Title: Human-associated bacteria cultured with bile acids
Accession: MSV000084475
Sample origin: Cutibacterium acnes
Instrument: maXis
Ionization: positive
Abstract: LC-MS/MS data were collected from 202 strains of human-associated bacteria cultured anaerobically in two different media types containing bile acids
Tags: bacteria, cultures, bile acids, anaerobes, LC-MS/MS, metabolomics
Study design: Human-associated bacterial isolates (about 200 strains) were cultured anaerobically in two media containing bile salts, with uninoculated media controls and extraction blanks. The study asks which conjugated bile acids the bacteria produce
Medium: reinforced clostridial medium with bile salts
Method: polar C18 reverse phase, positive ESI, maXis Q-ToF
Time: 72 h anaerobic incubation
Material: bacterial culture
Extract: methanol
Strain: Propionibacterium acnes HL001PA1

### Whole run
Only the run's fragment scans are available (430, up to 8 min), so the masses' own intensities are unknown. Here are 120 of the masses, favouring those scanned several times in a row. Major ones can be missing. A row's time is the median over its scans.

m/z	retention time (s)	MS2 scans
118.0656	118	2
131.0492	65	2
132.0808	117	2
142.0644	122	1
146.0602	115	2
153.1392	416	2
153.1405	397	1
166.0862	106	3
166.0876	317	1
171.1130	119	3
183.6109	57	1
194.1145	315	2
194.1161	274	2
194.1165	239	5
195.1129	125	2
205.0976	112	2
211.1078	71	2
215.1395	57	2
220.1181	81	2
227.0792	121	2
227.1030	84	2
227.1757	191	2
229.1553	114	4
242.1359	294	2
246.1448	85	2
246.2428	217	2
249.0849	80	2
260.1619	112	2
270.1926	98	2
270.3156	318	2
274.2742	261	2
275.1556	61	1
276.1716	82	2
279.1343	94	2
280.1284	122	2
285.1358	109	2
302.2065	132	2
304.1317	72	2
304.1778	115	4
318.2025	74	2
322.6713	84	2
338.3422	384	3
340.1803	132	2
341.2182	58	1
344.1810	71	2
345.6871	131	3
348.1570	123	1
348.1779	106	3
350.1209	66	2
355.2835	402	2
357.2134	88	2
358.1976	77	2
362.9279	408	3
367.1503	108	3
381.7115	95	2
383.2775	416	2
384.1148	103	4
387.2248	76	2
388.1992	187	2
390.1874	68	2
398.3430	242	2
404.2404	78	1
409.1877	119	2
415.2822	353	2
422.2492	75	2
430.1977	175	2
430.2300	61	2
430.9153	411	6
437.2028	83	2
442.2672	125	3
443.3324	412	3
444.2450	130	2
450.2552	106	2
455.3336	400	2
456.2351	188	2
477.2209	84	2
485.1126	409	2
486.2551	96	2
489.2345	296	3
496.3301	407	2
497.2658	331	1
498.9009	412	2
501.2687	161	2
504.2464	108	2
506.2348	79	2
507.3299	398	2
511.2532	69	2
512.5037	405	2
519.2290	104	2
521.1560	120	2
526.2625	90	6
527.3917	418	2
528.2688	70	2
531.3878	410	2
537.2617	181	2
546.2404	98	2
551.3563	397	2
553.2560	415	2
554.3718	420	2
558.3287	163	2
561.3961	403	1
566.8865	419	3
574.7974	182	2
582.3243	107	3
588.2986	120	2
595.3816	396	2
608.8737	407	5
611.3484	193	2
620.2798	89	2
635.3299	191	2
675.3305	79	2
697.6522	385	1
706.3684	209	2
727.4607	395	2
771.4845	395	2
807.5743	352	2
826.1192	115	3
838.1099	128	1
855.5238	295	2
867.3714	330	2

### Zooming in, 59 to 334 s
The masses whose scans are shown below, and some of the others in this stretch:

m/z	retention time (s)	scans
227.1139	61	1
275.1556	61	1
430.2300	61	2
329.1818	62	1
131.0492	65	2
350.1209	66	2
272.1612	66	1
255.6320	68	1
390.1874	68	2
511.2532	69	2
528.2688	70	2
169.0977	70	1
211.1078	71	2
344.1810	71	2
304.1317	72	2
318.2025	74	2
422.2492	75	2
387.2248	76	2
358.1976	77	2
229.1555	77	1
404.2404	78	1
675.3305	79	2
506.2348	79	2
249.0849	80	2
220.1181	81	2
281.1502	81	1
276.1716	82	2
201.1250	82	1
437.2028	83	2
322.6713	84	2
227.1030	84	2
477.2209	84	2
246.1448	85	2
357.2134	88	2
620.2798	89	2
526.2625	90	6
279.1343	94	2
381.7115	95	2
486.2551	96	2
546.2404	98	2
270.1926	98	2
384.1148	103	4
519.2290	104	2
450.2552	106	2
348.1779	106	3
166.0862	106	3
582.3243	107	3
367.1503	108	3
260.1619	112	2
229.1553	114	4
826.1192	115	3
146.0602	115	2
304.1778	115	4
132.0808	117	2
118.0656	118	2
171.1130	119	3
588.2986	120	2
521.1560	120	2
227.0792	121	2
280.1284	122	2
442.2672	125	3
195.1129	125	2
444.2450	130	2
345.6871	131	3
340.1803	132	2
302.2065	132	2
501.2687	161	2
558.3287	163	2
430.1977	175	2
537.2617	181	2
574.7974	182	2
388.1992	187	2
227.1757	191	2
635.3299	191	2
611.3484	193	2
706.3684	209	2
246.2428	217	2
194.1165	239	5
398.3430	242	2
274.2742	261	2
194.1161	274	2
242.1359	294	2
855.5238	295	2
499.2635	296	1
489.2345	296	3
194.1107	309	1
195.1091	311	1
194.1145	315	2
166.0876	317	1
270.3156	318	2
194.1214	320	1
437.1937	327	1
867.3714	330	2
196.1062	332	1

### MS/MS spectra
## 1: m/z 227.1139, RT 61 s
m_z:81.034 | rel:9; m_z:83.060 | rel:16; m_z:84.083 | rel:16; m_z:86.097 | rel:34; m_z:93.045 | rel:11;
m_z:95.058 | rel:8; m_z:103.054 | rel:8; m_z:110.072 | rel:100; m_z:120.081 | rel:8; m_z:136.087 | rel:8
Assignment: Ion C9H15N4O3+, likely [M+H]+ of C9H14N4O3; structure open.
Annotated peaks:
  81.034 C5H5O+
  83.060 C4H7N2+
  86.097 C5H12N+
  93.045 C5H5N2+
  110.072 C5H8N3+
  120.081 C8H10N+
  136.087 C7H10N3+ loss of C2H5NO3
Ranked candidates for C9H14N4O3 [M+H]+:
  NCCC(=O)NC(Cc1ncc[nH]1)C(=O)O 0.16
  Alanylhistidine, CC(N)C(=O)NC(Cc1cnc[nH]1)C(=O)O 0.12
  Carnosine, NCCC(=O)NC(Cc1cnc[nH]1)C(=O)O 0.07
  not listed 0.65

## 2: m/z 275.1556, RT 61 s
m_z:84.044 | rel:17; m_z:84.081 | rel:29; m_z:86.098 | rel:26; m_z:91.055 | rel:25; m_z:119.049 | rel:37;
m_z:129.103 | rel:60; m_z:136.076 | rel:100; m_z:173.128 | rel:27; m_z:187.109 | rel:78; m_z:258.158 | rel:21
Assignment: Low-mass fragments fit 91.055 C7H7+, 84.081 C5H10N+. Commonly read as 91.055 (benzyl or tropylium), 84.081 (lysine or pipecolate immonium), though other structures fit. No confident formula. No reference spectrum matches.

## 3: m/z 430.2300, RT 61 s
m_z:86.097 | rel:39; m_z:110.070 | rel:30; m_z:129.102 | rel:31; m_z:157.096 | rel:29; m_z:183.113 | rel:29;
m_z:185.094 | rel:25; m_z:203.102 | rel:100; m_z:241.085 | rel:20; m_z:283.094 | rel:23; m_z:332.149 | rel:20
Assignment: Ion C18H32N5O7+, likely [M+H]+ of C18H31N5O7; structure open. This scan alone may not settle the call.
Annotated peaks:
  129.102 C6H13N2O+
  157.096 C7H13N2O2+
  183.113 C9H15N2O2+
  185.094 C11H11N3+•
  203.102 C8H15N2O4+
  241.085 C15H13O3+
  283.094 C12H15N2O6+
  332.149 C16H20N4O4+•

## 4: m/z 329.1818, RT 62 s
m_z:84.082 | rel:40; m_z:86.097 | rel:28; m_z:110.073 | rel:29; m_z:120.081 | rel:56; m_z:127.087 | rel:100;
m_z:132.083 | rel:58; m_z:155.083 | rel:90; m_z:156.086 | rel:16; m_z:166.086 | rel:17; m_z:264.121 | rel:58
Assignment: Best ion formula, uncertain: C14H25N4O5+. This scan alone may not settle the call.
Annotated peaks:
  84.082 C5H10N+
  86.097 C5H12N+
  120.081 C8H10N+
  127.087 C6H11N2O+
  166.086 C9H12NO2+
  264.121 C12H16N4O3+•

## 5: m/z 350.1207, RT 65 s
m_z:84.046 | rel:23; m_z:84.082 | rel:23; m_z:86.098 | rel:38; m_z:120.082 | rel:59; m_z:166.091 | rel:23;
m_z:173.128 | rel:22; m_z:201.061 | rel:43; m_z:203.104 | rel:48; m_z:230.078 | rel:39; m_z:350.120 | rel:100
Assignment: Best ion formula, uncertain: C15H21NNaO7+. This scan alone may not settle the call.

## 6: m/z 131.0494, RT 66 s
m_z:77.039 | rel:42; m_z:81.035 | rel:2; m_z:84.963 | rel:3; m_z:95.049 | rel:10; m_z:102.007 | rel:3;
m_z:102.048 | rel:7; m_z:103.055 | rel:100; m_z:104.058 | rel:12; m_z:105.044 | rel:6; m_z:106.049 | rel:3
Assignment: The ion is C9H7O+. This scan alone may not settle the call.
Annotated peaks:
  77.039 C6H5+ loss of C3H2O
  103.055 C8H7+ loss of CO

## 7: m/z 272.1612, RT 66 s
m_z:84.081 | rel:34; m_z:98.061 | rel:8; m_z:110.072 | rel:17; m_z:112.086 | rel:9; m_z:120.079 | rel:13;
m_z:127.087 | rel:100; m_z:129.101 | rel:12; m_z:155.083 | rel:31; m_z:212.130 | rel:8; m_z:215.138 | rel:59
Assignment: Tentatively Gly-Pro-Val, CC(C)C(NC(=O)C1CCCN1C(=O)CN)C(=O)O or a related isomer (C12H21N3O4, [M+H]+).
Annotated peaks:
  84.081 C5H10N+
  98.061 C5H8NO+
  110.072 C5H8N3+
  112.086 C5H10N3+
  127.087 C6H11N2O+
  129.101 C6H13N2O+
  215.138 C10H19N2O3+ loss of C2H3NO

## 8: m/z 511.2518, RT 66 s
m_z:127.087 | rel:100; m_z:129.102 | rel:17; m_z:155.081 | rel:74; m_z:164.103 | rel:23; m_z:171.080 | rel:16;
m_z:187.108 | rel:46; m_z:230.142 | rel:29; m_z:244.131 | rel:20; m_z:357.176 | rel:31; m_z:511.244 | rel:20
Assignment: Tentatively CC(NC(=O)C1CCCN1C(=O)CNC(=O)C1CC(O)CN1C(=O)C1CCCN1C(=O)CN)C(=O)O or a related isomer (C22H34N6O8, [M+H]+).
Annotated peaks:
  127.087 C6H11N2O+
  129.102 C6H13N2O+
  155.081 C7H11N2O2+
  164.103 C5H14N3O3+
  171.080 C12H11O+
  187.108 C8H15N2O3+
  230.142 C14H18N2O+•
  357.176 C15H25N4O6+

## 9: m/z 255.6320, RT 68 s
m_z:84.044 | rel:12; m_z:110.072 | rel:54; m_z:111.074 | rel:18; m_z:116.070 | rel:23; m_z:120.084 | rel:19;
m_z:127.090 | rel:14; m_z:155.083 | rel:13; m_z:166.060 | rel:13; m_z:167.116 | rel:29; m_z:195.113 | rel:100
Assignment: No confident formula. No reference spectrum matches.

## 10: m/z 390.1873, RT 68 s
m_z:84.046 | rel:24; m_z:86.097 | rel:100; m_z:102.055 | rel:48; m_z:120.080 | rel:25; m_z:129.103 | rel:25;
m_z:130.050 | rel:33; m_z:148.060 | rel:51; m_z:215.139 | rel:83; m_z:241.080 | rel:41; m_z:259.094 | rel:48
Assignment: Tentatively Glu-Leu-Glu, CC(C)CC(NC(=O)C(N)CCC(=O)O)C(=O)NC(CCC(=O)O)C(=O)O or a related isomer (C16H27N3O8, [M+H]+).
Annotated peaks:
  86.097 C5H12N+
  102.055 C4H8NO2+
  120.080 C8H10N+
  129.103 C6H13N2O+
  130.050 C5H8NO3+
  148.060 C5H10NO4+
  215.139 C10H19N2O3+
  259.094 C10H15N2O6+

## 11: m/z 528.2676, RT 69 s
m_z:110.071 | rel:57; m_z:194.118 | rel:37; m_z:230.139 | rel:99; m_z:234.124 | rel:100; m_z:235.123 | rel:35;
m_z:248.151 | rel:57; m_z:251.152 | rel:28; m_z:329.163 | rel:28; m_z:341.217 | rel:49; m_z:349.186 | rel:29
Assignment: Ion C23H38N5O9+, likely [M+H]+ of C23H37N5O9; structure open. This scan alone may not settle the call.
Annotated peaks:
  110.071 C5H8N3+
  194.118 C11H16NO2+
  230.139 C11H20NO4+
  234.124 C12H16N3O2+
  235.123 C16H15N2+
  248.151 C12H18N5O+
  251.152 C14H21NO3+•
  329.163 C19H23NO4+•
Ranked candidates for C23H37N5O9 [M+H]+:
  CC(C)CC(NCC(=O)C(O)C(O)C(O)CO)C(=O)NC(Cc1cnc[nH]1)C(=O)N1CCCC1C(=O)O (in silico) 0.12
  not listed 0.88

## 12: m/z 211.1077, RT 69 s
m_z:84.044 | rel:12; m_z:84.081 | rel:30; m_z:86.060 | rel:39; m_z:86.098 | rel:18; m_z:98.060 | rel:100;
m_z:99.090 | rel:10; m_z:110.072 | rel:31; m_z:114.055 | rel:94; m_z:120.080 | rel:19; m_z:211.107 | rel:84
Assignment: Tentatively Cyclic-Pro-hyp, O=C1C2CC(O)CN2C(=O)C2CCCN12 or a related isomer (C10H14N2O3, [M+H]+).
Annotated peaks:
  84.044 C4H6NO+
  84.081 C5H10N+
  86.060 C4H8NO+
  98.060 C5H8NO+
  114.055 C5H8NO2+ loss of C5H7NO
  120.080 C8H10N+ loss of C2H5NO3
  211.107 C10H15N2O3+ precursor

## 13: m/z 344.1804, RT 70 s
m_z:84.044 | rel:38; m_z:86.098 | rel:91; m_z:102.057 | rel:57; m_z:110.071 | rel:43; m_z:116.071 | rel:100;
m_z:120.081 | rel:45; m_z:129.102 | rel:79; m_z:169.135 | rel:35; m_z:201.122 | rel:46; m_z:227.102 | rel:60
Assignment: Tentatively Val-Glu-Pro, CC(C)C(N)C(=O)NC(CCC(=O)O)C(=O)N1CCCC1C(=O)O or a related isomer (C15H25N3O6, [M+H]+). This scan alone may not settle the call.
Annotated peaks:
  84.044 C4H6NO+
  110.071 C5H8N3+
  116.071 C5H10NO2+
  120.081 C8H10N+
  129.102 C6H13N2O+
  227.102 C10H15N2O4+

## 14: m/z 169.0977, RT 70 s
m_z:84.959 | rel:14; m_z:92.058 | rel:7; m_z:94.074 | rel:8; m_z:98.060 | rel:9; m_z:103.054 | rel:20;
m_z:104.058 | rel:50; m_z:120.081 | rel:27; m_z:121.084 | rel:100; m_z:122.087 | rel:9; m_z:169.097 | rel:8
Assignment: Best ion formula, uncertain: C8H13N2O2+. Much of the strong signal is not assigned to this ion.

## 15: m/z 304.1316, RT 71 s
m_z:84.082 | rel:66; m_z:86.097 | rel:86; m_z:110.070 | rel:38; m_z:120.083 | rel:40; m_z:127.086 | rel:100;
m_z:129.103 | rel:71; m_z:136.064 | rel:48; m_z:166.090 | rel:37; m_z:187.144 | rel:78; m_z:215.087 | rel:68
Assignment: Best ion formula, uncertain: C12H22N3O4S+. This scan alone may not settle the call.
Annotated peaks:
  84.082 C5H10N+
  86.097 C5H12N+
  127.086 C6H11N2O+
  129.103 C6H13N2O+
  166.090 C6H16NO2S+
  187.144 C9H19N2O2+
Ranked candidates for C12H21N3O4S [M+H]+:
  Gly-Pro-Met, CSCCC(NC(=O)C1CCCN1C(=O)CN)C(=O)O 0.12
  not listed 0.88

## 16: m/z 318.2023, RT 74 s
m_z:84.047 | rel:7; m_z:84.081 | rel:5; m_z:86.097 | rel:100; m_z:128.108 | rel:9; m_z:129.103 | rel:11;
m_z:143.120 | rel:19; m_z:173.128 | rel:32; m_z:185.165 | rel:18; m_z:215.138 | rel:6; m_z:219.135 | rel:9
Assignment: Ion C14H28N3O5+, likely [M+H]+ of C14H27N3O5; structure open.
Annotated peaks:
  84.081 C5H10N+
  86.097 C5H12N+
  128.108 C7H14NO+
  129.103 C6H13N2O+
  173.128 C8H17N2O2+
  185.165 C10H21N2O+
  215.138 C10H19N2O3+
  219.135 C9H19N2O4+ loss of C5H9NO
Ranked candidates for C14H27N3O5 [M+H]+:
  Val-Leu-Ser, CC(C)CC(NC(=O)C(N)C(C)C)C(=O)NC(CO)C(=O)O 0.07
  Leu-Ser-Val, CC(C)CC(N)C(=O)NC(CO)C(=O)NC(C(=O)O)C(C)C 0.04
  Ser-Leu-Val, CC(C)CC(NC(=O)C(N)CO)C(=O)NC(C(=O)O)C(C)C 0.04
  Val-Ile-Ser, CCC(C)C(NC(=O)C(N)C(C)C)C(=O)NC(CO)C(=O)O 0.03
  not listed 0.82

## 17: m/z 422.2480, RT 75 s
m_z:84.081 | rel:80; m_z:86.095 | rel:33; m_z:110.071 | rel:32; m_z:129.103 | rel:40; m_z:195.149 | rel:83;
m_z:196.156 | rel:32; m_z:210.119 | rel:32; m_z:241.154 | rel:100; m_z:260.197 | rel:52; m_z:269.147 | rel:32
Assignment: Best ion formula, uncertain: C18H36N3O8+. This scan alone may not settle the call.
Annotated peaks:
  84.081 C5H10N+
  110.071 C5H8N3+
  129.103 C6H13N2O+
  195.149 C11H19N2O+
  241.154 C12H21N2O3+
  260.197 C12H26N3O3+

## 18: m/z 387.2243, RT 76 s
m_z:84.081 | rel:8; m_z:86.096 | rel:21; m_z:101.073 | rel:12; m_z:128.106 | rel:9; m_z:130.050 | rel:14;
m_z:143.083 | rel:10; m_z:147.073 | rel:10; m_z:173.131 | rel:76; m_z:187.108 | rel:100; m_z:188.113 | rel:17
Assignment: Best ion formula, uncertain: C17H31N4O6+.
Annotated peaks:
  84.081 C5H10N+
  86.096 C5H12N+
  128.106 C7H14NO+
  130.050 C5H8NO3+
  187.108 C8H15N2O3+

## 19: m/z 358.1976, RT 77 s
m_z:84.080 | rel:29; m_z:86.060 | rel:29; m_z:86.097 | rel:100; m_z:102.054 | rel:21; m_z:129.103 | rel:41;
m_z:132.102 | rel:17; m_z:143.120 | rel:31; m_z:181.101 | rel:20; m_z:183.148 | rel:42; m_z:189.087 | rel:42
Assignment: Best ion formula, uncertain: C16H28N3O6+.
Annotated peaks:
  84.080 C5H10N+
  86.060 C4H8NO+
  86.097 C5H12N+
  102.054 C4H8NO2+
  129.103 C6H13N2O+
  132.102 C6H14NO2+
  181.101 C14H13+
  189.087 C7H13N2O4+

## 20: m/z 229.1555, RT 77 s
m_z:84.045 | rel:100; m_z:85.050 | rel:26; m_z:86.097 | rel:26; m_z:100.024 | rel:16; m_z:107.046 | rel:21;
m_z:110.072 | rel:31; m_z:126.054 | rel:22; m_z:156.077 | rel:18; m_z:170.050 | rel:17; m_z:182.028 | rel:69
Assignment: The ion is C11H21N2O3+. This scan alone may not settle the call. Much of the strong signal is not assigned to this ion.

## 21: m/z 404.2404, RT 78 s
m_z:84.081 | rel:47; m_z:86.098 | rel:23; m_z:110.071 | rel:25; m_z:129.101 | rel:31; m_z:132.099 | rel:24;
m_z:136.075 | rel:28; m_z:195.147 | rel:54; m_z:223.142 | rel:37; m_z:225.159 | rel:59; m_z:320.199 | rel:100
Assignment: The ion is C18H34N3O7+. This scan alone may not settle the call.

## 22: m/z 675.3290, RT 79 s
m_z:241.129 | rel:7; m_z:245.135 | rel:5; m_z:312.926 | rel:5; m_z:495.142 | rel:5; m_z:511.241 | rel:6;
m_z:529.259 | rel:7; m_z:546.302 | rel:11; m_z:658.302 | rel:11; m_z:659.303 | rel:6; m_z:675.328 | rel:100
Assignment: Ion C27H47N8O12+, likely [M+H]+ of C27H46N8O12; structure open. This scan alone may not settle the call.
Annotated peaks:
  245.135 C8H17N6O3+
  495.142 C14H23N8O12+
  658.302 C27H44N7O12+ loss of NH3
  659.303 C26H43N8O12+ loss of CH4
  675.328 C27H47N8O12+ precursor
Ranked candidates for C27H46N8O12 [M+H]+:
  CC(C)CC(NC(=O)C(CCC(=O)O)NC(=O)C(N)CCCN=C(N)N)C(=O)NC(CCC(=O)O)C(=O)NC(CCC(=O)O)C(=O)O 0.12
  CCC(C)C(NC(=O)C(CCC(=O)O)NC(=O)C(N)CCCNC(=N)N)C(=O)NC(CCC(=O)O)C(=O)NC(CCC(=O)O)C(=O)O (in silico) 0.03
  not listed 0.85

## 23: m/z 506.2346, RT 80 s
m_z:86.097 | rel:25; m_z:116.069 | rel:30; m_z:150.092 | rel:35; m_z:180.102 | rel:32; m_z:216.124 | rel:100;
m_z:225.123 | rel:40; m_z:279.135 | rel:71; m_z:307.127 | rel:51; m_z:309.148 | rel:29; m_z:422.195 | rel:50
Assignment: Ion C21H36N3O11+, likely [M+H]+ of C21H35N3O11; structure open.
Annotated peaks:
  86.097 C5H12N+
  150.092 C9H12NO+
  180.102 C10H14NO2+
  216.124 C10H18NO4+
  225.123 C11H17N2O3+
  279.135 C14H19N2O4+
  309.148 C20H21O3+
Ranked candidates for C21H35N3O11 [M+H]+:
  CC(C)C(NCC(=O)C(O)C(O)C(O)CO)C(=O)NC(CCC(=O)O)C(=O)N1CCCC1C(=O)O (in silico) 0.13
  not listed 0.87

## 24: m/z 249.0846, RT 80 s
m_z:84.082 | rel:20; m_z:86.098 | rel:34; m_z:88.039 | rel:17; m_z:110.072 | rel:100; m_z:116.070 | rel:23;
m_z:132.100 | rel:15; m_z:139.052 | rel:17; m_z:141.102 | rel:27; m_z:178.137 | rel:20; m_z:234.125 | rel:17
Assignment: Ion C10H14N2NaO4+, likely [M+Na]+ of C10H14N2O4; structure open. This scan alone may not settle the call.
Annotated peaks:
  84.082 C5H10N+
  88.039 C3H6NO2+
  116.070 C5H10NO2+
  141.102 C7H13N2O+
Ranked candidates for C10H14N2O4 [M+Na]+:
  Carbidopa, CC(Cc1ccc(O)c(O)c1)(NN)C(=O)O 0.24
  Porphobilinogen, NCc1[nH]cc(CCC(=O)O)c1CC(=O)O 0.07
  not listed 0.69

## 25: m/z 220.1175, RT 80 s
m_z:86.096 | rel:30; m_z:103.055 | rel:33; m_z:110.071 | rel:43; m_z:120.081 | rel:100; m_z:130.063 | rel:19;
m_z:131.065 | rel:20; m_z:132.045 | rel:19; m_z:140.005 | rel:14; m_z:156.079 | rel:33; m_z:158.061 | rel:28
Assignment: The ion is C9H18NO5+. This scan alone may not settle the call.
Annotated peaks:
  86.096 C5H12N+
  103.055 C8H7+
  120.081 C8H10N+
  132.045 C8H6NO+
Ranked candidates for C9H17NO5 [M+H]+:
  pantothenic acid, CC(C)(CO)C(O)C(=O)NCCC(=O)O 0.21
  not listed 0.79

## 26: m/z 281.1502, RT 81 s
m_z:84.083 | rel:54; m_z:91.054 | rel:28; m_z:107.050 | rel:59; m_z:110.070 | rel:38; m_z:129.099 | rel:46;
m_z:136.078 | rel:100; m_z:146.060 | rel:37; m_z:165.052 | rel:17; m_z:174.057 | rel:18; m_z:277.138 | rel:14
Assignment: The ion is C14H21N2O4+. This scan alone may not settle the call.

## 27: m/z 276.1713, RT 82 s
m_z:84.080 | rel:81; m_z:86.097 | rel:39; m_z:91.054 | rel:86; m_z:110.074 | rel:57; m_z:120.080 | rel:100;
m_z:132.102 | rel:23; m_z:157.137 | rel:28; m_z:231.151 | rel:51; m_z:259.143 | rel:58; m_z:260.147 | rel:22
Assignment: Ion C15H22N3O2+, likely [M+H]+ of C15H21N3O2; structure open.

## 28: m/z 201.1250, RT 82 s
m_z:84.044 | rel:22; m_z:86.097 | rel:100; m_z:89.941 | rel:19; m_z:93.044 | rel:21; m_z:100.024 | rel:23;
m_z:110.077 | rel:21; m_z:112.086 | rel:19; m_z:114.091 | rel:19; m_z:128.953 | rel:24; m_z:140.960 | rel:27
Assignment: Low-mass fragments fit 86.097 C5H12N+. Commonly read as 86.097 (leucine or isoleucine immonium), though other structures fit. No confident formula. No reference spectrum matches.

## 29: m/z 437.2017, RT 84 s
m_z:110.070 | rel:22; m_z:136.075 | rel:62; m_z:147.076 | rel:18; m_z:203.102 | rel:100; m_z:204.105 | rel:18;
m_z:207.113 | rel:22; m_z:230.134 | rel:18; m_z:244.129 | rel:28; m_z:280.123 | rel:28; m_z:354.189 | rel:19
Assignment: Best ion formula, uncertain: C20H29N4O7+. This scan alone may not settle the call.
Annotated peaks:
  136.075 C8H10NO+
  147.076 C5H11N2O3+
  203.102 C8H15N2O4+
  207.113 C11H15N2O2+
  244.129 C10H18N3O4+
  354.189 C16H26N4O5+•

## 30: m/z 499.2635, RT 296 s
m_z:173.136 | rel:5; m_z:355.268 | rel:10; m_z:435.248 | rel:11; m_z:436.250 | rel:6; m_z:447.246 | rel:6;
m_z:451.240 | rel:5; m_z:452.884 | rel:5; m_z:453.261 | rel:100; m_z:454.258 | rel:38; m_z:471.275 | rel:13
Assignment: Best ion formula, uncertain: C27H40NaO7+. This scan alone may not settle the call.
Annotated peaks:
  435.248 C26H36NaO4+ loss of CH2O2 + H2O
  453.261 C26H38NaO5+ loss of CH2O2

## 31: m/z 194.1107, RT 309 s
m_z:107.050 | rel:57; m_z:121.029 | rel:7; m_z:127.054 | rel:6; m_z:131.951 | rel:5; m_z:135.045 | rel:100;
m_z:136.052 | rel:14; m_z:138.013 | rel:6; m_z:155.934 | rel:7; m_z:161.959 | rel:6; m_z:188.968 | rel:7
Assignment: No confident formula. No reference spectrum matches.

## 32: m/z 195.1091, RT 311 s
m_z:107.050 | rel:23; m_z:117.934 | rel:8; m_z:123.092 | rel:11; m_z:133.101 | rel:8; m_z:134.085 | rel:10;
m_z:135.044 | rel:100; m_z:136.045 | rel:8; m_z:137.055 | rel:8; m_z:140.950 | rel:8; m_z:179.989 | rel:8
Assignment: Low-mass fragments fit 133.101 C10H13+. No confident formula. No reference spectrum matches.

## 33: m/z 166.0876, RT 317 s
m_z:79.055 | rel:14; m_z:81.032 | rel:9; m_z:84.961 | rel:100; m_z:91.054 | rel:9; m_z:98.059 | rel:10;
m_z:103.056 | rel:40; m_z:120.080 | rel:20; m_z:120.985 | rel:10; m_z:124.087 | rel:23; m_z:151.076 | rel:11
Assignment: Low-mass fragments fit 120.080 C8H10N+, 91.054 C7H7+, 79.055 C6H7+. Commonly read as 120.080 (phenylalanine immonium), though other structures fit. No confident formula. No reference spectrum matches.

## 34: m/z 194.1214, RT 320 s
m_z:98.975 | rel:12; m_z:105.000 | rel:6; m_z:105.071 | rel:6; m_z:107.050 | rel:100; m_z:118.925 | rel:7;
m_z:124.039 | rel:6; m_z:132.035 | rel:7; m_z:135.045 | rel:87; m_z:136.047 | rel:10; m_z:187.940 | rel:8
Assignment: No confident formula. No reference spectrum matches.

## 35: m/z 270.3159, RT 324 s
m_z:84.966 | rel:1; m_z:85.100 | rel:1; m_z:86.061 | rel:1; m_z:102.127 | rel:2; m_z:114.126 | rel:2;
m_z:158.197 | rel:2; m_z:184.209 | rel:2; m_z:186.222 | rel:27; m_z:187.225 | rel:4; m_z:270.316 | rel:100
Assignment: The ion is C18H40N+. This scan alone may not settle the call.
Annotated peaks:
  102.127 C6H16N+
  186.222 C12H28N+ loss of C6H12
  270.316 C18H40N+ precursor

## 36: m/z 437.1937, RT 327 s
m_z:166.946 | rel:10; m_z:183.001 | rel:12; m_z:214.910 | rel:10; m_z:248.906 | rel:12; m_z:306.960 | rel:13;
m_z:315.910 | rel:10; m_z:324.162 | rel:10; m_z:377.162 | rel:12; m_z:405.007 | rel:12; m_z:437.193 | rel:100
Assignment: Best ion formula, uncertain: C24H30NaO6+. This scan alone may not settle the call.

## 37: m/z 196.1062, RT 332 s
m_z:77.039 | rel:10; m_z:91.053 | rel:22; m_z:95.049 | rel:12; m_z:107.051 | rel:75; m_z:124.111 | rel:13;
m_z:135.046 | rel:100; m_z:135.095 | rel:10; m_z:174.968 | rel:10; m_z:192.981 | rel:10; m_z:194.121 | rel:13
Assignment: Best ion formula, uncertain: C11H15O3+. What was isolated is the M+1 isotope of that ion.

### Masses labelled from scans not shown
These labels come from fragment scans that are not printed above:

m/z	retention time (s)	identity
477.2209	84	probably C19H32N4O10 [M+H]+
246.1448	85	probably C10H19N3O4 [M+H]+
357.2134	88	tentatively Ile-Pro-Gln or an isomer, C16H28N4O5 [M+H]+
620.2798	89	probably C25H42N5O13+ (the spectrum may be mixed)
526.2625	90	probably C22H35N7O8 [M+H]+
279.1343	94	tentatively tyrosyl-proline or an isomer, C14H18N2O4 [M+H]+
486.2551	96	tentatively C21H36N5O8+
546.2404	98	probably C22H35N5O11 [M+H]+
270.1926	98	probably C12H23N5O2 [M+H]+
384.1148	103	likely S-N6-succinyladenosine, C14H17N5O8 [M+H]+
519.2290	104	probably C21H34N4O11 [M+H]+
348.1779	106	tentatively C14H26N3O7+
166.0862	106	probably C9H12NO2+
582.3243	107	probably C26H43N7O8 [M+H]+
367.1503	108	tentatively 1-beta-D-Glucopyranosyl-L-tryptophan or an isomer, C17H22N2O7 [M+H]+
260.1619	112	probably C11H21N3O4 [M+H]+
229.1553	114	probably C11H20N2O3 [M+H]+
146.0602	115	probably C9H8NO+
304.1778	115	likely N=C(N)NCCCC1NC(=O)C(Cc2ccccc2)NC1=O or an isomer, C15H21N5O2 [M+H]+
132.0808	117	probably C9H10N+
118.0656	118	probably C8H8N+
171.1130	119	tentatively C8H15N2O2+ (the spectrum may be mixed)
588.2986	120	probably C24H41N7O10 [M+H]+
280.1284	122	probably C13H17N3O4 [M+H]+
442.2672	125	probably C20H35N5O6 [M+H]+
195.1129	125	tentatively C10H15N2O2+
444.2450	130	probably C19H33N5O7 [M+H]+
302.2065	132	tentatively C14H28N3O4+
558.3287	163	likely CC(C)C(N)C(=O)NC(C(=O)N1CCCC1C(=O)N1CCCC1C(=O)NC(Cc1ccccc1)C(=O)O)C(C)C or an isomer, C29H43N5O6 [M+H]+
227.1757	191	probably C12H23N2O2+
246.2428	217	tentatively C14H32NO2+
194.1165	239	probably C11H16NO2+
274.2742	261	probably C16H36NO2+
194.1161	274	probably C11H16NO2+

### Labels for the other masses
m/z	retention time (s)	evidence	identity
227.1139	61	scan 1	probably C9H14N4O3 [M+H]+
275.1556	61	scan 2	no label
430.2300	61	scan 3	probably C18H31N5O7 [M+H]+
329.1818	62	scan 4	tentatively C14H25N4O5+
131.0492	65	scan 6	probably C9H7O+
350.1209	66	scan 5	tentatively C15H21NNaO7+
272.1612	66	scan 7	tentatively Gly-Pro-Val or an isomer, C12H21N3O4 [M+H]+
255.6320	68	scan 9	no label
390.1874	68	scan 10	tentatively Glu-Leu-Glu or an isomer, C16H27N3O8 [M+H]+
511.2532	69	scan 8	tentatively CC(NC(=O)C1CCCN1C(=O)CNC(=O)C1CC(O)CN1C(=O)C1CCCN1C(=O)CN)C(=O)O or an isomer, C22H34N6O8 [M+H]+
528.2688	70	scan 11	probably C23H37N5O9 [M+H]+
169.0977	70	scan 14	tentatively C8H13N2O2+ (the spectrum may be mixed)
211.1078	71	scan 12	tentatively Cyclic-Pro-hyp or an isomer, C10H14N2O3 [M+H]+
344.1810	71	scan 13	tentatively Val-Glu-Pro or an isomer, C15H25N3O6 [M+H]+
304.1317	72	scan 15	tentatively C12H22N3O4S+
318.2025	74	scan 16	probably C14H27N3O5 [M+H]+
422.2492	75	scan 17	tentatively C18H36N3O8+
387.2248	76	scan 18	tentatively C17H31N4O6+
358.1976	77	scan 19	tentatively C16H28N3O6+
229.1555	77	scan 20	probably C11H21N2O3+ (the spectrum may be mixed)
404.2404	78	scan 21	probably C18H34N3O7+
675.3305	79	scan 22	probably C27H46N8O12 [M+H]+
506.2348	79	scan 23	probably C21H35N3O11 [M+H]+
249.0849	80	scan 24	probably C10H14N2O4 [M+Na]+
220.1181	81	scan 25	probably C9H18NO5+
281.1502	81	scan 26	probably C14H21N2O4+
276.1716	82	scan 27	probably C15H21N3O2 [M+H]+
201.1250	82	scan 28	no label
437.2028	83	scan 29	tentatively C20H29N4O7+
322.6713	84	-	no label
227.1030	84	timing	probably [M+H]+ of the molecule that gives 249.0849 (C10H14N2O4)
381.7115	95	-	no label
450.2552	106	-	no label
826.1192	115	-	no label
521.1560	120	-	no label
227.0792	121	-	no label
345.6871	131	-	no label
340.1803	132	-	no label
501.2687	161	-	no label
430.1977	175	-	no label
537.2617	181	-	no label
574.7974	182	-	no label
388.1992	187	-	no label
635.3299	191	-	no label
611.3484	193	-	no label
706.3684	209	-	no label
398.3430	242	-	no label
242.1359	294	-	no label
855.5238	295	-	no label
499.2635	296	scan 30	tentatively C27H40NaO7+
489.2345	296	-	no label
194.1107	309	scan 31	no label
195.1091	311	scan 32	no label
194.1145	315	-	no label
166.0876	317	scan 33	no label
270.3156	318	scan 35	probably C18H40N+
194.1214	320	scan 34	no label
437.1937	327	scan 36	tentatively C24H30NaO6+
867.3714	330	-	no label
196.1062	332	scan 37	perhaps an isotope peak of C11H15O3+

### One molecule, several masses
- At 80 s, 2 masses probably come from one molecule, C10H14N2O4: 249.0849 [M+Na]+ and 227.1030 [M+H]+.